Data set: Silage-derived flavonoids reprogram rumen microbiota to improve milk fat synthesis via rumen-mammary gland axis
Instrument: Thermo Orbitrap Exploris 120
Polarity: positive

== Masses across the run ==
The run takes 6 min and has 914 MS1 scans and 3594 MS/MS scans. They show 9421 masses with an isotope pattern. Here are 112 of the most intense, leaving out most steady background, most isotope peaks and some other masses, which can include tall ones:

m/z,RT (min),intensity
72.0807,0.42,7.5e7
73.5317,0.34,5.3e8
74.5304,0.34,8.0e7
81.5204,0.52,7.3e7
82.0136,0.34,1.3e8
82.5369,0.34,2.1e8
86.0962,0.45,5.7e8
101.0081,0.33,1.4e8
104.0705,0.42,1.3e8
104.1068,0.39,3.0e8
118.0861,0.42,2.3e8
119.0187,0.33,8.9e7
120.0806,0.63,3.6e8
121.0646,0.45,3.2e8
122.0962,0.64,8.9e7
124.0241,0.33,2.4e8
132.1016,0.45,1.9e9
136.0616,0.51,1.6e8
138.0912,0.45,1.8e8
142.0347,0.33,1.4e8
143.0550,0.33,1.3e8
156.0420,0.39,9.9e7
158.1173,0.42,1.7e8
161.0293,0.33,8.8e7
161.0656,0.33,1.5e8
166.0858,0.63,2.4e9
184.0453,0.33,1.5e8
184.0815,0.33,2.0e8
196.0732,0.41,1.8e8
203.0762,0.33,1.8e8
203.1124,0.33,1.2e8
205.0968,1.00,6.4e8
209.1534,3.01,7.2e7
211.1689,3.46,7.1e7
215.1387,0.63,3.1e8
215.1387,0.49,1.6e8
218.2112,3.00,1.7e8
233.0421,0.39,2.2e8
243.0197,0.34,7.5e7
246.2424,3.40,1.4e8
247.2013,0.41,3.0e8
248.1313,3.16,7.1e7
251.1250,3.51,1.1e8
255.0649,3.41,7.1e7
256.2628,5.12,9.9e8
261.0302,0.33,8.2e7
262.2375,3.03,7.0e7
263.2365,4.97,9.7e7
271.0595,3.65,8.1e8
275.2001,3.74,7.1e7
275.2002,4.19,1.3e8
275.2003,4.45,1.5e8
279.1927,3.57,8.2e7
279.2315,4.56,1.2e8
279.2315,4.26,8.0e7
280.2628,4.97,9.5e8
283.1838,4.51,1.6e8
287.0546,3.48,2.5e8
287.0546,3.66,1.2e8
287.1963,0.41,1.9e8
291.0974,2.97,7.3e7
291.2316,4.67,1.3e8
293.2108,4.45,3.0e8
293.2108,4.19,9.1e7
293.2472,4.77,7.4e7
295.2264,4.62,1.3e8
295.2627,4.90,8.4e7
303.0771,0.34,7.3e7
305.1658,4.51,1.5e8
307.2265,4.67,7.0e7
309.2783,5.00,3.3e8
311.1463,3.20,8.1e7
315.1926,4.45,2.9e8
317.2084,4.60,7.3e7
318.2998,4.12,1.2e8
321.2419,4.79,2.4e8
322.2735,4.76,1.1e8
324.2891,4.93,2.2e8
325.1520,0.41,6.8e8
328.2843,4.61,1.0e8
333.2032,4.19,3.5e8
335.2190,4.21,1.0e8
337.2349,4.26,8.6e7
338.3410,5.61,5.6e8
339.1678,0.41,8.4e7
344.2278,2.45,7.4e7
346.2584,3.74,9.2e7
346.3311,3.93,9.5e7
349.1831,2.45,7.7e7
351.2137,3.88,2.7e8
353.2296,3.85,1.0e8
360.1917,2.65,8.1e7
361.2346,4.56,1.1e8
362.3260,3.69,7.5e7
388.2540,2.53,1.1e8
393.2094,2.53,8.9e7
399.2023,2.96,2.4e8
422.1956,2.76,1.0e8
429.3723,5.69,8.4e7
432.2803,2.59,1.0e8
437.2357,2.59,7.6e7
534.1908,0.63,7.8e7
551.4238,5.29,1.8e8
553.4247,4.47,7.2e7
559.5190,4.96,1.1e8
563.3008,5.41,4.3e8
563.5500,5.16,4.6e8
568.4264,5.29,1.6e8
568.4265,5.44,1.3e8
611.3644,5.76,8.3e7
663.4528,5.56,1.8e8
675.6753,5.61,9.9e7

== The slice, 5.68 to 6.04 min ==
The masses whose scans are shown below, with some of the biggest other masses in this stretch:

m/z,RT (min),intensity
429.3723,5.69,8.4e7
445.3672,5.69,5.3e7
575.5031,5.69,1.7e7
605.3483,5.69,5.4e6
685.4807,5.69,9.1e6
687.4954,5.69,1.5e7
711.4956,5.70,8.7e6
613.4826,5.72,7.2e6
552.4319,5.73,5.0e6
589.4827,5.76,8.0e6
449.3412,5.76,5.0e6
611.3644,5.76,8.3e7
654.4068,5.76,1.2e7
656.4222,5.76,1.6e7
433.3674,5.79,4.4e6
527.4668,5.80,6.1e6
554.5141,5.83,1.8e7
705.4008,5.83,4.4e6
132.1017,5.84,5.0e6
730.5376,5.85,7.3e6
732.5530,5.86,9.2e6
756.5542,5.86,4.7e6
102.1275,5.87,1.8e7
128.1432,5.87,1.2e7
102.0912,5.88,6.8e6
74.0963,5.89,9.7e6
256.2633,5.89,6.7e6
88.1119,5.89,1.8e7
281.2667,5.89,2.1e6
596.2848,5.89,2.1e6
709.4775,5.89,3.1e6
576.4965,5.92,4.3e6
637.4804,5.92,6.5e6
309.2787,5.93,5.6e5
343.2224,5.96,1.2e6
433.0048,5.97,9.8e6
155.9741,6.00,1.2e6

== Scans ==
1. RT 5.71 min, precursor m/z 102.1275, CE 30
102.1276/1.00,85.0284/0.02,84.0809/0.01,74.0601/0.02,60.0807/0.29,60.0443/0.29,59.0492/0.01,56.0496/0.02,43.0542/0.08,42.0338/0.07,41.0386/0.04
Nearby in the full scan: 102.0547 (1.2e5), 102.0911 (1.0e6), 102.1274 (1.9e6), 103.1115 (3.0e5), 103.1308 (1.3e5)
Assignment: The ion is C6H16N+. (p = 0.97). Likely class: Organonitrogen compounds.
Peaks:
- m/z 41.0386 C3H5+
- m/z 43.0542 C3H7+ (loss of C3H9N)
- m/z 60.0807 C3H10N+ (loss of C3H6)
- m/z 102.1276 precursor

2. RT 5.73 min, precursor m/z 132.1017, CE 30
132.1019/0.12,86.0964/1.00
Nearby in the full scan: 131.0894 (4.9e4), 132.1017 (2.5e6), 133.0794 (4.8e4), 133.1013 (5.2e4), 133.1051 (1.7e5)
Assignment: C6H14NO2+; most likely C6H13NO2 as [M+H]+. No structure assigned. (p = 0.99). Likely class: Carboxylic acids and derivatives.
Peaks:
- m/z 86.0964 C5H12N+ (loss of CH2O2)
- m/z 132.1019 precursor
Structure candidates for C6H13NO2 [M+H]+, most likely first:
- 2-(propylamino)propanoic acid, CCCNC(C)C(=O)O, p=7%
- Leucine, CC(C)CC(N)C(=O)O, p=7%
- other, p=86%

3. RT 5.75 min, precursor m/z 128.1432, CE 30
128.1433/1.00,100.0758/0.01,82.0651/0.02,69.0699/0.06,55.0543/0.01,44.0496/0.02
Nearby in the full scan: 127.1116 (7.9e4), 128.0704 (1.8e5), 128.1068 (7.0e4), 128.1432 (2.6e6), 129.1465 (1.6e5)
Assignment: C8H18N+; most likely C8H17N as [M+H]+. No structure assigned. (p = 0.95).
Peaks:
- m/z 44.0496 C2H6N+ (loss of C6H12)
- m/z 55.0543 C4H7+ (loss of C4H11N)
- m/z 69.0699 C5H9+ (loss of C3H9N)
- m/z 128.1433 precursor

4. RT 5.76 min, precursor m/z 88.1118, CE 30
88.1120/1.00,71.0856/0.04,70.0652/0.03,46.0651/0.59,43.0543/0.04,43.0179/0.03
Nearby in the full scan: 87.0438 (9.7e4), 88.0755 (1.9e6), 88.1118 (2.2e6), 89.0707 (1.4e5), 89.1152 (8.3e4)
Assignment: C5H14N+; most likely C5H13N as [M+H]+. No structure assigned. (p = 0.85). Likely class: Organonitrogen compounds.
Peaks:
- m/z 43.0543 C3H7+ (loss of C2H7N)
- m/z 46.0651 C2H8N+ (loss of C3H6)
- m/z 71.0856 C5H11+ (loss of NH3)
- m/z 88.1120 precursor
Structure candidates for C5H13N [M+H]+, most likely first:
- N-ethylpropan-1-amine, CCCNCC, p=16%
- N,N-dimethylpropan-1-amine, CCCN(C)C, p=8%
- N-ethylpropan-2-amine, CCNC(C)C, p=4%
- methanidyl-methyl-propan-2-ylazanium, [CH2-][NH+](C)C(C)C, p=3%
- other, p=69%

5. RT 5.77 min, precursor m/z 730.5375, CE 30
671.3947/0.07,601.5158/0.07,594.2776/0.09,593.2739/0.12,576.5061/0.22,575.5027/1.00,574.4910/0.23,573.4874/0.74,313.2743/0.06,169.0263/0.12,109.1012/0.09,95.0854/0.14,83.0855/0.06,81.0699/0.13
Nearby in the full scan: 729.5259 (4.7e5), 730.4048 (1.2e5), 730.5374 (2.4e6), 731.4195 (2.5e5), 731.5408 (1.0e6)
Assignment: The ion is C40H77NO8P+. (p = 0.97). Likely class: Glycerophospholipids.
Peaks:
- m/z 81.0699 C6H9+
- m/z 83.0855 C6H11+
- m/z 95.0854 C7H11+
- m/z 109.1012 C8H13+
- m/z 169.0263 C4H10O5P+
- m/z 313.2743 C19H37O3+
- m/z 573.4874 C37H65O4+
- m/z 575.5027 C37H67O4+ (loss of C3H10NO4P)

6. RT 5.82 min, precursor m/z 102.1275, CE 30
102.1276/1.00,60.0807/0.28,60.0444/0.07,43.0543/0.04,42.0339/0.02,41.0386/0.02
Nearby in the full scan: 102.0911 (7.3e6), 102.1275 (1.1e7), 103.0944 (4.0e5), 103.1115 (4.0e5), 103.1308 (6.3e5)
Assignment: The ion is C6H16N+. (p = 0.97). Likely class: Organonitrogen compounds.
Peaks:
- m/z 41.0386 C3H5+
- m/z 43.0543 C3H7+ (loss of C3H9N)
- m/z 60.0807 C3H10N+ (loss of C3H6)
- m/z 102.1276 precursor

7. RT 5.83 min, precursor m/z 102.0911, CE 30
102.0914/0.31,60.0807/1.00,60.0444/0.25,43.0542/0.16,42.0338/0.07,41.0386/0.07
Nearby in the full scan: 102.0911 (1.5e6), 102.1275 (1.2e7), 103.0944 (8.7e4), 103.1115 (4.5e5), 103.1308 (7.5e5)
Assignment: The ion is C5H12NO+. Possibly formed in the source. (p = 0.99).
Peaks:
- m/z 41.0386 C3H5+ (loss of C2H7NO)
- m/z 42.0338 C2H4N+ (loss of C3H8O)
- m/z 43.0542 C3H7+ (loss of C2H5NO)
- m/z 60.0444 C2H6NO+ (loss of C3H6)
- m/z 60.0807 C3H10N+ (loss of C2H2O)
- m/z 102.0914 precursor

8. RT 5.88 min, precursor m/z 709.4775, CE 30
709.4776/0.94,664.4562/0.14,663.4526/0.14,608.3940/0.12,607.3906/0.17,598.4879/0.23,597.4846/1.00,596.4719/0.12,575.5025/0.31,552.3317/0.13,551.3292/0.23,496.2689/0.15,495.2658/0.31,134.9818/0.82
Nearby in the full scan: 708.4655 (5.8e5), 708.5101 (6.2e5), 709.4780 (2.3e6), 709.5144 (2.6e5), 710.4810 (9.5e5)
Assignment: C38H71NaO8P+; most likely C38H71O8P as [M+Na]+. No structure assigned. (p = 0.89). Likely class: Glycerophospholipids.
Peaks:
- m/z 134.9818 CH5NaO4P+
- m/z 709.4776 precursor

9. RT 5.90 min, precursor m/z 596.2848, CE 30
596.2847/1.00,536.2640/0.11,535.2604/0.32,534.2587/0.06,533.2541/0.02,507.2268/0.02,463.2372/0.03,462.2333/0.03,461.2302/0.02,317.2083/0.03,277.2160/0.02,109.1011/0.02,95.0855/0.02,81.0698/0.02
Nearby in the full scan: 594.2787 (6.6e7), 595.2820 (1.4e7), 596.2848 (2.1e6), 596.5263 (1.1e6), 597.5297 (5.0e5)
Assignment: Small ions: 109.1011 C8H13+, 95.0855 C7H11+, 81.0698 C6H9+. No confident formula. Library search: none.

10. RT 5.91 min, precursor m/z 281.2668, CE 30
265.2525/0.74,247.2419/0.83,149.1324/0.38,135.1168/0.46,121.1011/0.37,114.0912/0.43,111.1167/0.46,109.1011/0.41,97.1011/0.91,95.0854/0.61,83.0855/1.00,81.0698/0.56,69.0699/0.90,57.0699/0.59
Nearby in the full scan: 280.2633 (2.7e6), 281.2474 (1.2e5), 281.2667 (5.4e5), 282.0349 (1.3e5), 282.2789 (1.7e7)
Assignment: Tentatively the lipid FA 18:2 amide (C18H33NO, [M+H]+). The selected precursor is its M+1 isotope peak. (p = 0.62)

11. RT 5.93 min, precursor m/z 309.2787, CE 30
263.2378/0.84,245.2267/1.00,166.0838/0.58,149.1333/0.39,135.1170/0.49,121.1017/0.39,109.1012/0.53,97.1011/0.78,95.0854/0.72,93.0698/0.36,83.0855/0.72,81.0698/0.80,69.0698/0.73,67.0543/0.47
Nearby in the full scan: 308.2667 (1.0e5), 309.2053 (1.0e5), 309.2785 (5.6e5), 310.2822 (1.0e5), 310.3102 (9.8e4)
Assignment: The ion is C20H37O2+. (p = 1.00). Likely class: Fatty Acyls.
Peaks:
- m/z 67.0543 C5H7+
- m/z 69.0698 C5H9+
- m/z 81.0698 C6H9+
- m/z 83.0855 C6H11+
- m/z 93.0698 C7H9+
- m/z 95.0854 C7H11+
- m/z 97.1011 C7H13+
- m/z 109.1012 C8H13+
- m/z 121.1017 C9H13+ (loss of C11H24O2)
- m/z 135.1170 C10H15+ (loss of C10H22O2)
- m/z 149.1333 C11H17+ (loss of C9H20O2)
- m/z 245.2267 C18H29+
- m/z 263.2378 C18H31O+ (loss of C2H6O)

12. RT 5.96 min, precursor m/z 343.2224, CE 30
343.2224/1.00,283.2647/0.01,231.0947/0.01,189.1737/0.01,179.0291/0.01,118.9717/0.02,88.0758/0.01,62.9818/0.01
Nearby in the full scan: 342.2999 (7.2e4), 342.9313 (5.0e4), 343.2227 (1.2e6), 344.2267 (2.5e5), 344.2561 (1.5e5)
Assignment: Tentative composition C20H32NaO3+. Another ion of the same compound would help confirm this.

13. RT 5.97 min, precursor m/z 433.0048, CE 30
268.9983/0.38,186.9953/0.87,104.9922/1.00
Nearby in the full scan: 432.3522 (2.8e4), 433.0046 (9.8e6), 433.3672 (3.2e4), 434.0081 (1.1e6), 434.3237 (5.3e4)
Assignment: Likely salt cluster ion: C10H15O10Na6+. (p = 0.87)

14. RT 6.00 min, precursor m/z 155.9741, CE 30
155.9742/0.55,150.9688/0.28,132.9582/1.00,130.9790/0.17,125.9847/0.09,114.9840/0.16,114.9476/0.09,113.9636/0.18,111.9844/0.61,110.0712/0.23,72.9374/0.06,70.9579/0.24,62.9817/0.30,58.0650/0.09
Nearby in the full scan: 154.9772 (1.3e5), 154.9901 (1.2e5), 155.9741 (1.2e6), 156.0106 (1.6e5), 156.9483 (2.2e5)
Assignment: Likely inorganic or metal-containing ion. (p = 0.80)

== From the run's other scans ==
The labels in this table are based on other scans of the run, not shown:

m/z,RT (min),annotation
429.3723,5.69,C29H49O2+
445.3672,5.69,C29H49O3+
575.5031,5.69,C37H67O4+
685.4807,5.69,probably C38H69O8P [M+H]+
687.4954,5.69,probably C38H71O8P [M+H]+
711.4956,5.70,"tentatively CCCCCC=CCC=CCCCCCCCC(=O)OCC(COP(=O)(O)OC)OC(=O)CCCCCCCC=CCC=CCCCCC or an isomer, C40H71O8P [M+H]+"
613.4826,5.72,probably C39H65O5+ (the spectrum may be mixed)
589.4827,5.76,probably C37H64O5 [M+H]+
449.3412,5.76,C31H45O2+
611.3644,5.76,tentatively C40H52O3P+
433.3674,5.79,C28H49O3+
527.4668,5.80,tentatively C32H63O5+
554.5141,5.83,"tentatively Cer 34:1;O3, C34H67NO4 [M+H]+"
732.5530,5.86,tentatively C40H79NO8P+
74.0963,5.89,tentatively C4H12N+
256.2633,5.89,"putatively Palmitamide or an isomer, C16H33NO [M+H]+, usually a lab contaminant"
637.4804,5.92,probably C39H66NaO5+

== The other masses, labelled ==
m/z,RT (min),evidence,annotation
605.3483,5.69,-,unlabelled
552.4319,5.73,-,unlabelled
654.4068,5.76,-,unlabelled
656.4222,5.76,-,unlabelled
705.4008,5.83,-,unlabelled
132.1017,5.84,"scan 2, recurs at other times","probably C6H13NO2 [M+H]+ (perhaps background, or a peak's tail)"
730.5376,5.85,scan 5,C40H77NO8P+
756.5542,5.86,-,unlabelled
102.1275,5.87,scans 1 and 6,C6H16N+
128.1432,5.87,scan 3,probably C8H17N [M+H]+
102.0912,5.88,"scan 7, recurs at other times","C5H12NO+ (perhaps background, or a peak's tail)"
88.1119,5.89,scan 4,probably C5H13N [M+H]+
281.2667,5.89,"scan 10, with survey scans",probably an isotope peak of 280.2633
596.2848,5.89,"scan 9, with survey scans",probably an isotope peak of 593.2753
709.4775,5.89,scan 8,probably C38H71O8P [M+Na]+
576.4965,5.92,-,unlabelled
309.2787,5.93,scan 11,C20H37O2+
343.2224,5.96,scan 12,tentatively C20H32NaO3+
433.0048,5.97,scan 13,probably a salt cluster ion
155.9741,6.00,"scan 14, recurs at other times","probably an inorganic or metal-containing ion (perhaps background, or a peak's tail)"